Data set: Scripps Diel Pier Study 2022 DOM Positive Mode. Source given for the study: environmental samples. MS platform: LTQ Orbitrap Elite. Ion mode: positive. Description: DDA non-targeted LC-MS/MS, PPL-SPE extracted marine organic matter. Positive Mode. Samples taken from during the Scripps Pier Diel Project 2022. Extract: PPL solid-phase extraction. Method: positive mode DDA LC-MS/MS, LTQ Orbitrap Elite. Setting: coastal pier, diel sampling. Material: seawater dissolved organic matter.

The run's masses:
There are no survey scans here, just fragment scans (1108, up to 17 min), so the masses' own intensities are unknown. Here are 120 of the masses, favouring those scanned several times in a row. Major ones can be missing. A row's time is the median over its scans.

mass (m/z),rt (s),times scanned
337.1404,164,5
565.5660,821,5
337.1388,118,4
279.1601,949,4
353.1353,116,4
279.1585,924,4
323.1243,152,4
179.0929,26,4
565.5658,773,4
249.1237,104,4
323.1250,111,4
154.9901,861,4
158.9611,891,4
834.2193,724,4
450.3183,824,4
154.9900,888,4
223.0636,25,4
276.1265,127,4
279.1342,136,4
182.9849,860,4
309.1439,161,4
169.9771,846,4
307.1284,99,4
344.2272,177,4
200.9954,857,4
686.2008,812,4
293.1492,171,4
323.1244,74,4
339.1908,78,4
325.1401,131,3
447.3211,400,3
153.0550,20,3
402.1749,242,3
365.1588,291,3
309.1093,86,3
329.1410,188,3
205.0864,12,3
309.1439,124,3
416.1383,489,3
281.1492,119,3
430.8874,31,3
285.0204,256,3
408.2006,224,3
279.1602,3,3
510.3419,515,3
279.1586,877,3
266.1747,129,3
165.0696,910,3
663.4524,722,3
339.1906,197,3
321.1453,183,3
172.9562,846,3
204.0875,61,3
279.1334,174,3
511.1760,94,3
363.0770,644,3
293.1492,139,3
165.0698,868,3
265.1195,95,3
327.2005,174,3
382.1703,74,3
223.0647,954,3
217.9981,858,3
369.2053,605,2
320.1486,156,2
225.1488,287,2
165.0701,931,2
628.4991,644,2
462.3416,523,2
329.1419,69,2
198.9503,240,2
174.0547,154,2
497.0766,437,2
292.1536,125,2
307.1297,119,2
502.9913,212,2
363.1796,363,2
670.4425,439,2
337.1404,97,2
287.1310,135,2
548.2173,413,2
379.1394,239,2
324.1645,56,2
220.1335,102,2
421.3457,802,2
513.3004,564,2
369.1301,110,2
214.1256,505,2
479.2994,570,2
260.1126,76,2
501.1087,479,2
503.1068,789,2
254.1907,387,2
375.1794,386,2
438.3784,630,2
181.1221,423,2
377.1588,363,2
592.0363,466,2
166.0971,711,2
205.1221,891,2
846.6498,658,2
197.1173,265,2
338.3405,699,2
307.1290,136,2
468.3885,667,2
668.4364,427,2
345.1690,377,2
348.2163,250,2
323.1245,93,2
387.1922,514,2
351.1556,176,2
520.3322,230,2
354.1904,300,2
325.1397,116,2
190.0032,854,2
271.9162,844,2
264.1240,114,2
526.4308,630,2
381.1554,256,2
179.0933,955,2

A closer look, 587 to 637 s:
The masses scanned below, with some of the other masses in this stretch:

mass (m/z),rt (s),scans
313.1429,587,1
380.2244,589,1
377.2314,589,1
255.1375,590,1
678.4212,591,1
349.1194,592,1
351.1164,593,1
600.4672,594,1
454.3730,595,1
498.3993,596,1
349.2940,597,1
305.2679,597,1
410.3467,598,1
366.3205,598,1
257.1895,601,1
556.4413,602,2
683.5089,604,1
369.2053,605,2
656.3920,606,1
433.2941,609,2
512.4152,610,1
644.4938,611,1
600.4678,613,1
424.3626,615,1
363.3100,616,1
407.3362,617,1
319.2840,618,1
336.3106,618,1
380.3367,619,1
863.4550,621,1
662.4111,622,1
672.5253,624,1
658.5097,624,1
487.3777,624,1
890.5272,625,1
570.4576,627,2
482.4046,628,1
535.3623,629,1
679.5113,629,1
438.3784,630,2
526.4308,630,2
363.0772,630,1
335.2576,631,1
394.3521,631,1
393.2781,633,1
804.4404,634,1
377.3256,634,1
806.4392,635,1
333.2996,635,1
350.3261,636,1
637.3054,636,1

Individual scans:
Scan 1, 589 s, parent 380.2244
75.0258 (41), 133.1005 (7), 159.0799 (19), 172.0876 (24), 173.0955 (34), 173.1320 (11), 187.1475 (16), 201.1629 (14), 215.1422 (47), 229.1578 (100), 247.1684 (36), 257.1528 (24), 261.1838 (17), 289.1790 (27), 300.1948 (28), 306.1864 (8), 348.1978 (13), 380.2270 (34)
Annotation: Ion formula probably C21H34NO3S+. (p = 0.61).
Annotated peaks: m/z 75.0258 C3H7S+; m/z 133.1005 C10H13+; m/z 159.0799 C11H11O+; m/z 172.0876 C12H12O+•; m/z 173.0955 C12H13O+; m/z 173.1320 C13H17+; m/z 187.1475 C14H19+ loss of C7H15NO3S; m/z 201.1629 C15H21+ loss of C6H13NO3S; m/z 215.1422 C15H19O+ loss of C6H15NO2S; m/z 229.1578 C16H21O+ loss of C5H13NO2S; m/z 247.1684 C16H23O2+ loss of C5H11NOS; m/z 257.1528 C17H21O2+; m/z 261.1838 C17H25O2+ loss of C4H9NOS; m/z 289.1790 C18H25O3+ loss of C3H9NS; m/z 300.1948 C19H26NO2+; m/z 306.1864 C18H28NOS+ loss of C3H6O2; m/z 348.1978 C20H30NO2S+ loss of CH4O; m/z 380.2270 C21H34NO3S+ precursor

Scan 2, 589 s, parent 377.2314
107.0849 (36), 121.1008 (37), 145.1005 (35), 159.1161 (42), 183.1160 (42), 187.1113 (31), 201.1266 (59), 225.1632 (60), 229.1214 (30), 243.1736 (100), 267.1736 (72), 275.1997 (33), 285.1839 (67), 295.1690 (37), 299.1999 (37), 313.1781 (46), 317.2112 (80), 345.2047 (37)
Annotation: The ion is C22H33O5+. (p = 1.00).
Annotated peaks: m/z 107.0849 C8H11+; m/z 121.1008 C9H13+; m/z 145.1005 C11H13+; m/z 159.1161 C12H15+; m/z 183.1160 C14H15+ loss of C8H18O5; m/z 187.1113 C13H15O+ loss of C9H18O4; m/z 201.1266 C14H17O+ loss of C8H16O4; m/z 225.1632 C17H21+ loss of C5H12O5; m/z 229.1214 C15H17O2+ loss of C7H16O3; m/z 243.1736 C17H23O+ loss of C5H10O4; m/z 267.1736 C19H23O+; m/z 275.1997 C18H27O2+ loss of C4H6O3; m/z 285.1839 C19H25O2+ loss of C3H8O3; m/z 295.1690 C20H23O2+; m/z 299.1999 C20H27O2+ loss of C2H6O3; m/z 313.1781 C20H25O3+; m/z 345.2047 C21H29O4+ loss of CH4O

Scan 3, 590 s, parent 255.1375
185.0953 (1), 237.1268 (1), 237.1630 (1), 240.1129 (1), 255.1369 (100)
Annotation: C17H19O2+; most likely C17H18O2 as [M+H]+. No structure assigned. (p = 0.91).
Chance of each structure for C17H18O2 [M+H]+: 6-hydroxy-1,1,7-trimethyl-3,4-dihydrophenanthren-2-one, Cc1cc2ccc3c(c2cc1O)CCC(=O)C3(C)C, p=0.13; not listed, p=0.87
Annotated peaks: m/z 185.0953 C13H13O+ loss of C4H6O; m/z 237.1268 C17H17O+ loss of H2O; m/z 240.1129 C16H16O2+•; m/z 255.1369 C17H19O2+ precursor

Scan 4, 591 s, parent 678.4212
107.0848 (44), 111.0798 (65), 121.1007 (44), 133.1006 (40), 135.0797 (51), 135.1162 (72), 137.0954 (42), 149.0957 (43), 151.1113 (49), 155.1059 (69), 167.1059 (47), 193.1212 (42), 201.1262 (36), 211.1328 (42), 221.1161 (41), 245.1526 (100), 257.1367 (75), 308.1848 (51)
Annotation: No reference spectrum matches. Formula candidates: C37H60NO10+ 0.65. If right, neutral C37H56O10, [M+NH4]+. Assuming C37H60NO10+: fragment formulas: 308.1848 C17H26NO4+, 257.1367 C13H21O5+, 245.1526 C16H21O2+, 221.1161 C13H17O3+, 211.1328 C12H19O3+, 201.1262 C14H17O+, 193.1212 C12H17O2+, 167.1059 C10H15O2+, 155.1059 C9H15O2+, 151.1113 C10H15O+, 149.0957 C10H13O+, 137.0954 C9H13O+, 135.1162 C10H15+, 135.0797 C9H11O+, 133.1006 C10H13+, 121.1007 C9H13+, 111.0798 C7H11O+, 107.0848 C8H11+.

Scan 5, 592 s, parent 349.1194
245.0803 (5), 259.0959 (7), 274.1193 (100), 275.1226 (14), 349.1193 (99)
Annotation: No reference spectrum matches. Formula candidates: C19H22ClO4+ 0.09.

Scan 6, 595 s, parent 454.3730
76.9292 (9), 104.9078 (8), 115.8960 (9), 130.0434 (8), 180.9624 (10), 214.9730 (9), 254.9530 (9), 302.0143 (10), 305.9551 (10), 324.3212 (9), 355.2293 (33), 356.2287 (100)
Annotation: Ion formula probably C23H52NO7+. This scan alone may not settle the call.

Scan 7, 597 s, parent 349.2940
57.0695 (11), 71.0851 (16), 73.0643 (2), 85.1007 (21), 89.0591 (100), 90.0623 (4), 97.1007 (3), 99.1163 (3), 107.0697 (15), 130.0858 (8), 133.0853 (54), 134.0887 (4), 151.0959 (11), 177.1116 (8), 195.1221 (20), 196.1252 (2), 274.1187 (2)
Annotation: C19H41O5+; most likely C19H40O5 as [M+H]+. No structure assigned. (p = 0.98). Likely class: Organooxygen compounds.
Annotated peaks: m/z 57.0695 C4H9+; m/z 71.0851 C5H11+; m/z 85.1007 C6H13+; m/z 107.0697 C4H11O3+; m/z 151.0959 C6H15O4+ loss of C13H26O; m/z 195.1221 C8H19O5+ loss of C11H22

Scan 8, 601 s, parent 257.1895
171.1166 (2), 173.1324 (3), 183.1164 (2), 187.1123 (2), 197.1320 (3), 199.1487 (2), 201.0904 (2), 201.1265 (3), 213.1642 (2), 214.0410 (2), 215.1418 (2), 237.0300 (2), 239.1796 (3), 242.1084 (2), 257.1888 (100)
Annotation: C18H25O+; most likely C18H24O as [M+H]+. No structure assigned.

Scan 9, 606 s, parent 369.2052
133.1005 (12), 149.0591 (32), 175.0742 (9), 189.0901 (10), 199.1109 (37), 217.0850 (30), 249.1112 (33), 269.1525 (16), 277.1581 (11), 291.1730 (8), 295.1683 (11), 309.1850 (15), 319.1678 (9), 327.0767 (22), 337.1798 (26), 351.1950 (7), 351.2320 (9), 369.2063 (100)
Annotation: The ion is C23H29O4+. (p = 0.97).
Annotated peaks: m/z 133.1005 C10H13+; m/z 149.0591 C9H9O2+; m/z 175.0742 C11H11O2+ loss of C12H18O2; m/z 189.0901 C12H13O2+ loss of C11H16O2; m/z 199.1109 C14H15O+ loss of C9H14O3; m/z 217.0850 C13H13O3+ loss of C10H16O; m/z 249.1112 C14H17O4+ loss of C9H12; m/z 269.1525 C18H21O2+ loss of C5H8O2; m/z 277.1581 C20H21O+ loss of C3H8O3; m/z 291.1730 C21H23O+ loss of C2H6O3; m/z 295.1683 C20H23O2+ loss of C3H6O2; m/z 319.1678 C22H23O2+; m/z 351.1950 C23H27O3+ loss of H2O; m/z 369.2063 C23H29O4+ precursor

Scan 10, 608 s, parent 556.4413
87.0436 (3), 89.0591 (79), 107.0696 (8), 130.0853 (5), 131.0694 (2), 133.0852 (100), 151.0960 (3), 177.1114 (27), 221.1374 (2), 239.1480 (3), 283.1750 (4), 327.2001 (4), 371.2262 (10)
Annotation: The ion is C28H62NO9+. (p = 1.00).
Annotated peaks: m/z 89.0591 C4H9O2+; m/z 107.0696 C4H11O3+; m/z 133.0852 C6H13O3+; m/z 177.1114 C8H17O4+; m/z 327.2001 C14H31O8+; m/z 371.2262 C16H35O9+ loss of C12H27N

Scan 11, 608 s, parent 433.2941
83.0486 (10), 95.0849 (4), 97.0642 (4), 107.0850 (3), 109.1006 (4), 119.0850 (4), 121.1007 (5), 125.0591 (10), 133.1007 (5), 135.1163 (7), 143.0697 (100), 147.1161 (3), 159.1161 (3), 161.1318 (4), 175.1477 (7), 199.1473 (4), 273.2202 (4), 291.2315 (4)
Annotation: The ion is C26H41O5+. (p = 1.00).
Annotated peaks: m/z 83.0486 C5H7O+; m/z 95.0849 C7H11+; m/z 119.0850 C9H11+; m/z 121.1007 C9H13+; m/z 125.0591 C7H9O2+; m/z 133.1007 C10H13+; m/z 135.1163 C10H15+; m/z 143.0697 C7H11O3+; m/z 161.1318 C12H17+; m/z 175.1477 C13H19+; m/z 199.1473 C15H19+

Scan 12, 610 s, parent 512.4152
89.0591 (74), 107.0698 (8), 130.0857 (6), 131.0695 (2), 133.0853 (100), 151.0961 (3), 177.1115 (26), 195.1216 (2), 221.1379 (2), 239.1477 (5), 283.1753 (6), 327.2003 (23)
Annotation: C26H58NO8+; most likely C26H54O8 as [M+NH4]+. No structure assigned. (p = 0.94).
Annotated peaks: m/z 89.0591 C4H9O2+; m/z 107.0698 C4H11O3+; m/z 133.0853 C6H13O3+; m/z 177.1115 C8H17O4+; m/z 239.1477 C10H23O6+; m/z 327.2003 C14H31O8+ loss of C12H27N

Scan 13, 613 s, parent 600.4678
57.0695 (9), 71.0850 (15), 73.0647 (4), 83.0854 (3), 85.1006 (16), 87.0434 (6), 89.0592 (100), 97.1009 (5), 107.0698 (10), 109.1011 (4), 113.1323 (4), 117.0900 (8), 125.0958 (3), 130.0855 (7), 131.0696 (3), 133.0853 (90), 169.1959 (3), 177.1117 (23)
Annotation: The ion is C30H66NO10+. (p = 1.00). Likely class: Organooxygen compounds.
Annotated peaks: m/z 57.0695 C4H9+; m/z 71.0850 C5H11+; m/z 85.1006 C6H13+; m/z 87.0434 C4H7O2+; m/z 89.0592 C4H9O2+; m/z 97.1009 C7H13+; m/z 107.0698 C4H11O3+; m/z 109.1011 C8H13+; m/z 117.0900 C6H13O2+; m/z 133.0853 C6H13O3+; m/z 177.1117 C8H17O4+

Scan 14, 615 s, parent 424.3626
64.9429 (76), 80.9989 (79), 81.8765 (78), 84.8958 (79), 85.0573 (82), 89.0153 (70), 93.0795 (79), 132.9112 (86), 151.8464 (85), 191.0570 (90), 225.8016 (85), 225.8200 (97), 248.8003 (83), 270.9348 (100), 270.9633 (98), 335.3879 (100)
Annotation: The ion is C22H50NO6+. This scan alone may not settle the call.

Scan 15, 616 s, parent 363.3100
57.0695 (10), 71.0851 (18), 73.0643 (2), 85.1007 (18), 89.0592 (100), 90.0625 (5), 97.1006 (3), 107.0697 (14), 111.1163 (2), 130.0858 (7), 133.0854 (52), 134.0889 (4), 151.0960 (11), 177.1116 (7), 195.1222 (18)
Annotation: Level 3: C20H42O5 | [M+H]+ | 3,6,9,12-Tetraoxatetracosan-1-ol or isomer | CCCCCCCCCCCCOCCOCCOCCOCCO Branching and double-bond position are not determined by this spectrum.
Annotated peaks: m/z 57.0695 C4H9+; m/z 71.0851 C5H11+; m/z 73.0643 C4H9O+; m/z 85.1007 C6H13+; m/z 97.1006 C7H13+; m/z 107.0697 C4H11O3+; m/z 111.1163 C8H15+; m/z 151.0960 C6H15O4+; m/z 195.1222 C8H19O5+ loss of C12H24

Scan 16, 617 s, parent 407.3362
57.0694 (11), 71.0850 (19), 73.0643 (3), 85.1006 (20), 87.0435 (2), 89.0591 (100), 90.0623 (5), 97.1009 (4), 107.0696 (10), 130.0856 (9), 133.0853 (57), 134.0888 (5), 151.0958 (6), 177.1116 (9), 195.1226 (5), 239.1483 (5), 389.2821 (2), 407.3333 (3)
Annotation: Putatively Laureth-5 (C22H46O6, [M+H]+): C(COCCOCCO)OCCOCCOCCCCCCCCCCCC The spectrum does not place double bonds or branches.
Annotated peaks: m/z 57.0694 C4H9+; m/z 71.0850 C5H11+; m/z 73.0643 C4H9O+; m/z 85.1006 C6H13+; m/z 87.0435 C4H7O2+; m/z 97.1009 C7H13+; m/z 151.0958 C6H15O4+; m/z 195.1226 C8H19O5+; m/z 239.1483 C10H23O6+ loss of C12H24; m/z 407.3333 C22H47O6+ precursor

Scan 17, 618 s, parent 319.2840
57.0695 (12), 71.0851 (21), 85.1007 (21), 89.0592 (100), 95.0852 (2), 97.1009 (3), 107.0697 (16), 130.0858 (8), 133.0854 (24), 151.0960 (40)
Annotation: Level 2: Triethylene Glycol Monododecyl Ether | C18H38O4 | [M+H]+ | CCCCCCCCCCCCOCCOCCOCCO Branching and double-bond position are not determined by this spectrum.
Annotated peaks: m/z 57.0695 C4H9+; m/z 71.0851 C5H11+; m/z 85.1007 C6H13+; m/z 97.1009 C7H13+; m/z 107.0697 C4H11O3+; m/z 151.0960 C6H15O4+ loss of C12H24

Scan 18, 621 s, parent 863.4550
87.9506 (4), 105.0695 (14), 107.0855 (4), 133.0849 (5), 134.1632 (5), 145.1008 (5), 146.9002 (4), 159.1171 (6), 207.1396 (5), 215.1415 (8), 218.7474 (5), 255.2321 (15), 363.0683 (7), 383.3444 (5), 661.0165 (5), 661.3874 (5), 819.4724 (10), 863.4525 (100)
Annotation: The ion is C47H68NaO13+. Another ion of the same compound would help confirm this.

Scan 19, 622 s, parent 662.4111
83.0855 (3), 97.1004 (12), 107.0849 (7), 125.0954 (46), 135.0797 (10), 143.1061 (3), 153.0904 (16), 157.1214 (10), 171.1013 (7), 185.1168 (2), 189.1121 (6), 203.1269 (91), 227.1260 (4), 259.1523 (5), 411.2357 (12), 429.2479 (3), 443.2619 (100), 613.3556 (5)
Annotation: C33H60NO12+; most likely C33H56O12 as [M+NH4]+. No structure assigned. (p = 0.99).
Chance of each structure for C33H56O12 [M+NH4]+: COC(=O)CCCCCCCC(=O)OCC(COC(=O)CCCCCCCC(=O)OC)OC(=O)CCCCCCCC(=O)OC (in silico), p=0.17; not listed, p=0.83
Annotated peaks: m/z 97.1004 C7H13+; m/z 107.0849 C8H11+; m/z 125.0954 C8H13O+; m/z 135.0797 C9H11O+; m/z 153.0904 C9H13O2+; m/z 157.1214 C9H17O2+; m/z 171.1013 C9H15O3+; m/z 189.1121 C9H17O4+; m/z 203.1269 C10H19O4+; m/z 259.1523 C13H23O5+; m/z 411.2357 C22H35O7+; m/z 443.2619 C23H39O8+; m/z 613.3556 C32H53O11+

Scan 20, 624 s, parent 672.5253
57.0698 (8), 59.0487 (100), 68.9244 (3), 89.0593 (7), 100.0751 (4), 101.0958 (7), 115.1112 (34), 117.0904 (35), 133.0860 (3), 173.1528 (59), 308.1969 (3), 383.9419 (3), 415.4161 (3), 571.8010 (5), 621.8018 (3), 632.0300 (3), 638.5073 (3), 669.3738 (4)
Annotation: C34H74NO11+; most likely C34H70O11 as [M+NH4]+. No structure assigned. (p = 0.96).
Chance of each structure for C34H70O11 [M+NH4]+: CCCCOC(C)COC(C)COC(C)COC(C)COC(C)COC(C)COC(C)COC(C)COC(C)COC(C)CO, p=0.20; CCCCOCC(C)OCC(C)OCC(C)OCC(C)OCC(C)OCC(C)OCC(C)OCC(C)OCC(C)OCC(C)O (in silico), p=0.18; not listed, p=0.62
Annotated peaks: m/z 57.0698 C4H9+; m/z 59.0487 C3H7O+; m/z 89.0593 C4H9O2+; m/z 101.0958 C6H13O+; m/z 115.1112 C7H15O+; m/z 117.0904 C6H13O2+; m/z 173.1528 C10H21O2+

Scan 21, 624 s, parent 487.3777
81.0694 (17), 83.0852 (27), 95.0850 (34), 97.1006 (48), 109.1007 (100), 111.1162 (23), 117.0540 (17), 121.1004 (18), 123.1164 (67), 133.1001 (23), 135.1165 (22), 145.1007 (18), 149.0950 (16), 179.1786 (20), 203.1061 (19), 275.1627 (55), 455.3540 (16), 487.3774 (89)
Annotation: The ion is C31H51O4+. (p = 1.00).
Annotated peaks: m/z 81.0694 C6H9+; m/z 83.0852 C6H11+; m/z 95.0850 C7H11+; m/z 97.1006 C7H13+; m/z 109.1007 C8H13+; m/z 111.1162 C8H15+; m/z 117.0540 C5H9O3+; m/z 121.1004 C9H13+; m/z 123.1164 C9H15+; m/z 133.1001 C10H13+; m/z 135.1165 C10H15+; m/z 145.1007 C11H13+; m/z 149.0950 C10H13O+; m/z 179.1786 C13H23+; m/z 203.1061 C13H15O2+; m/z 275.1627 C17H23O3+; m/z 487.3774 C31H51O4+ precursor

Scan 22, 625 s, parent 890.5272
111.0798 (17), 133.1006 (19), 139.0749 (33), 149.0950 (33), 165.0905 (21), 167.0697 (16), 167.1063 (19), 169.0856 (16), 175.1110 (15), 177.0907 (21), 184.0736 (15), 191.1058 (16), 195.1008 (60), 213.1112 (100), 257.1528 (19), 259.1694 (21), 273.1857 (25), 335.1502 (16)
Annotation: C48H76NO14+; most likely C48H72O14 as [M+NH4]+. No structure assigned. (p = 0.93).
Annotated peaks: m/z 111.0798 C7H11O+; m/z 133.1006 C10H13+; m/z 139.0749 C8H11O2+; m/z 149.0950 C10H13O+; m/z 165.0905 C10H13O2+; m/z 167.0697 C9H11O3+; m/z 167.1063 C10H15O2+; m/z 169.0856 C9H13O3+; m/z 175.1110 C12H15O+; m/z 177.0907 C11H13O2+; m/z 191.1058 C12H15O2+; m/z 195.1008 C11H15O3+; m/z 213.1112 C11H17O4+; m/z 257.1528 C17H21O2+; m/z 335.1502 C21H21NO3+•

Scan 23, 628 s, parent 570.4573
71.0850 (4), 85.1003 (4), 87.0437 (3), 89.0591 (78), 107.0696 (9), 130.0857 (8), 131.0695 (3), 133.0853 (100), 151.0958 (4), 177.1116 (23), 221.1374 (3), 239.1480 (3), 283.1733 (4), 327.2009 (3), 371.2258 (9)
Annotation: C29H64NO9+; most likely C29H60O9 as [M+NH4]+. No structure assigned. (p = 0.94).
Chance of each structure for C29H60O9 [M+NH4]+: CCCCCCCCCCCC(C)OCCOCCOCCOCCOCCOCCOCCOCCO, p=0.26; CCCCCCCCCCCCCOCCOCCOCCOCCOCCOCCOCCOCCO, p=0.14; CCCCCCCCCCC(CC)OCCOCCOCCOCCOCCOCCOCCOCCO (in silico), p=0.04; CCCCCCC(CCCCCC)OCCOCCOCCOCCOCCOCCOCCOCCO (in silico), p=0.03; not listed, p=0.53
Annotated peaks: m/z 71.0850 C5H11+; m/z 85.1003 C6H13+; m/z 89.0591 C4H9O2+; m/z 107.0696 C4H11O3+; m/z 133.0853 C6H13O3+; m/z 177.1116 C8H17O4+; m/z 283.1733 C12H27O7+; m/z 371.2258 C16H35O9+ loss of C13H29N

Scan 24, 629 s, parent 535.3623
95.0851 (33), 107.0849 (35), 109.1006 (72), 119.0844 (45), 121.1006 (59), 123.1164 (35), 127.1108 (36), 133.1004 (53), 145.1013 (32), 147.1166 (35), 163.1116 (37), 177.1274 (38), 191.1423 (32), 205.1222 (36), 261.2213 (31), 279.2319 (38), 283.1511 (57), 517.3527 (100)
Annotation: The ion is C31H51O7+. (p = 0.98).
Annotated peaks: m/z 95.0851 C7H11+; m/z 107.0849 C8H11+; m/z 109.1006 C8H13+; m/z 119.0844 C9H11+; m/z 121.1006 C9H13+; m/z 123.1164 C9H15+; m/z 127.1108 C8H15O+; m/z 133.1004 C10H13+; m/z 145.1013 C11H13+; m/z 147.1166 C11H15+; m/z 163.1116 C11H15O+; m/z 177.1274 C12H17O+; m/z 191.1423 C13H19O+; m/z 205.1222 C13H17O2+

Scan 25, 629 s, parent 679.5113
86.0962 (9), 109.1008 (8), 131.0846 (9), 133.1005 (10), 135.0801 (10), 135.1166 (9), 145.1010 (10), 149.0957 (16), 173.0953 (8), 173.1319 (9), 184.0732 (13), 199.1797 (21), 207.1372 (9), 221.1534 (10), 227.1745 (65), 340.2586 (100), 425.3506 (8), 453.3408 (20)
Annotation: The ion is C36H67N6O6+. This scan alone may not settle the call. (p = 0.91).
Annotated peaks: m/z 86.0962 C5H12N+; m/z 109.1008 C8H13+; m/z 131.0846 C10H11+; m/z 133.1005 C10H13+; m/z 135.0801 C9H11O+; m/z 135.1166 C10H15+; m/z 145.1010 C11H13+; m/z 149.0957 C10H13O+; m/z 173.0953 C12H13O+; m/z 173.1319 C13H17+; m/z 199.1797 C11H23N2O+; m/z 207.1372 C13H19O2+; m/z 221.1534 C14H21O2+; m/z 227.1745 C12H23N2O2+; m/z 340.2586 C18H34N3O3+; m/z 425.3506 C28H45N2O+; m/z 453.3408 C24H45N4O4+

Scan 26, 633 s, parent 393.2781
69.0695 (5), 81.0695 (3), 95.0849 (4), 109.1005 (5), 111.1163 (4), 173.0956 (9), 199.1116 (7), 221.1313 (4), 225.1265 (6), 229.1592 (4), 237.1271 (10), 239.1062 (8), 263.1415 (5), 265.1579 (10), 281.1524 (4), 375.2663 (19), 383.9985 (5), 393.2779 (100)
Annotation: The ion is C27H37O2+. (p = 0.97).
Annotated peaks: m/z 69.0695 C5H9+; m/z 81.0695 C6H9+; m/z 95.0849 C7H11+; m/z 109.1005 C8H13+; m/z 111.1163 C8H15+; m/z 173.0956 C12H13O+; m/z 199.1116 C14H15O+ loss of C13H22O; m/z 221.1313 C17H17+ loss of C10H20O2; m/z 225.1265 C16H17O+ loss of C11H20O; m/z 237.1271 C17H17O+ loss of C10H20O; m/z 239.1062 C16H15O2+ loss of C11H22; m/z 263.1415 C19H19O+ loss of C8H18O; m/z 265.1579 C19H21O+ loss of C8H16O; m/z 281.1524 C19H21O2+ loss of C8H16; m/z 375.2663 C27H35O+ loss of H2O; m/z 393.2779 C27H37O2+ precursor

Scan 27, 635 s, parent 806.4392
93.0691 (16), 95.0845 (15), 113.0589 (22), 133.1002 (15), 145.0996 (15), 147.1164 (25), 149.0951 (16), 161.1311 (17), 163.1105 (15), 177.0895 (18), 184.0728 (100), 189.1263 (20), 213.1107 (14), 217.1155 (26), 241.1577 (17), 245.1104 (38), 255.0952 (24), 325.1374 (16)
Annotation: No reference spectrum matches. No formula scored well. Fragments with one fitting formula: 161.1311 C12H17+, 149.0951 C10H13O+, 147.1164 C11H15+, 133.1002 C10H13+, 113.0589 C6H9O2+, 95.0845 C7H11+, 93.0691 C7H9+.

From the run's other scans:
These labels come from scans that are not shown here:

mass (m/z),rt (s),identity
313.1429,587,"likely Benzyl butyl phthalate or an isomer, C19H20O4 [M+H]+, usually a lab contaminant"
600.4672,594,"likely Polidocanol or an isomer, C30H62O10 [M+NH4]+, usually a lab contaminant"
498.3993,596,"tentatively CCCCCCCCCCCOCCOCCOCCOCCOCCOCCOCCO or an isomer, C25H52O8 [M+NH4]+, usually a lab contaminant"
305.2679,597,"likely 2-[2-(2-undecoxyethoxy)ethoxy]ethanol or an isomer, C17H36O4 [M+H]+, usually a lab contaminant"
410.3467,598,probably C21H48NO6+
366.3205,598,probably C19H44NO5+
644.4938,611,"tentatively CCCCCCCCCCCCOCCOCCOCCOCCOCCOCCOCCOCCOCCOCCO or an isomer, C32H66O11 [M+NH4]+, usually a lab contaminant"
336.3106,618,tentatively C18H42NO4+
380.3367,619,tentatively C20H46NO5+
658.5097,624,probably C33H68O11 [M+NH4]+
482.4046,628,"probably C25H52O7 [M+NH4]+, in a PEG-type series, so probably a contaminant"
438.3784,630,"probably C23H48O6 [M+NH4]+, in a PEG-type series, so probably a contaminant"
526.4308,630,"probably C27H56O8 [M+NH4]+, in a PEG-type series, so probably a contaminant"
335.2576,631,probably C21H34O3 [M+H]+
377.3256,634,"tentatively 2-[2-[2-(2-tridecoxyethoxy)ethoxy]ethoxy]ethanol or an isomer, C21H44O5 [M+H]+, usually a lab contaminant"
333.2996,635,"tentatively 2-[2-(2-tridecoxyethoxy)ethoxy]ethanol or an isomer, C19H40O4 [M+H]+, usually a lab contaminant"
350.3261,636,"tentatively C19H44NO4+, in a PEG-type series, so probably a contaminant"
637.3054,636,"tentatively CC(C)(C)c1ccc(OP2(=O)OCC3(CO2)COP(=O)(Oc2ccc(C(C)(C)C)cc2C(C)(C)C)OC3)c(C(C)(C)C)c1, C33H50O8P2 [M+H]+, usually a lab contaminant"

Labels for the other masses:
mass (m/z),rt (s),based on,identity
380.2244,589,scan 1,tentatively C21H34NO3S+
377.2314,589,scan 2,C22H33O5+
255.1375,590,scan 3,probably C17H18O2 [M+H]+
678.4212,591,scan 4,unknown
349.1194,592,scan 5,unknown
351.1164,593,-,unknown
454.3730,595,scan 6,tentatively C23H52NO7+
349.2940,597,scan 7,probably C19H40O5 [M+H]+
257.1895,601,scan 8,probably C18H24O [M+H]+
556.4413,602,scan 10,C28H62NO9+
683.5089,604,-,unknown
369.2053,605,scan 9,C23H29O4+
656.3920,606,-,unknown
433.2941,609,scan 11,C26H41O5+
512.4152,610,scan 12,probably C26H54O8 [M+NH4]+
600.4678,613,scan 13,C30H66NO10+
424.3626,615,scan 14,probably C22H50NO6+
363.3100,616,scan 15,"tentatively 3,6,9,12-Tetraoxatetracosan-1-ol or an isomer, C20H42O5 [M+H]+, usually a lab contaminant"
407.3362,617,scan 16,"putatively Laureth-5 or an isomer, C22H46O6 [M+H]+, usually a lab contaminant"
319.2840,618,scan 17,"putatively Triethylene Glycol Monododecyl Ether or an isomer, C18H38O4 [M+H]+, usually a lab contaminant"
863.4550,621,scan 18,probably C47H68NaO13+
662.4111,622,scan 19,probably C33H56O12 [M+NH4]+
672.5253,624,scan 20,probably C34H70O11 [M+NH4]+
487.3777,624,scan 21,C31H51O4+
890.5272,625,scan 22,probably C48H72O14 [M+NH4]+
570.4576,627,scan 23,"probably C29H60O9 [M+NH4]+, in a PEG-type series, so probably a contaminant"
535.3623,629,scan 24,C31H51O7+
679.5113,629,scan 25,probably C36H67N6O6+
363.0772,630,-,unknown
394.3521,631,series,"likely a PEG-type polymer or detergent, one of a series 44.026 Da apart in neutral mass"
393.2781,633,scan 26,C27H37O2+
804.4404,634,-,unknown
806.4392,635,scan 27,unknown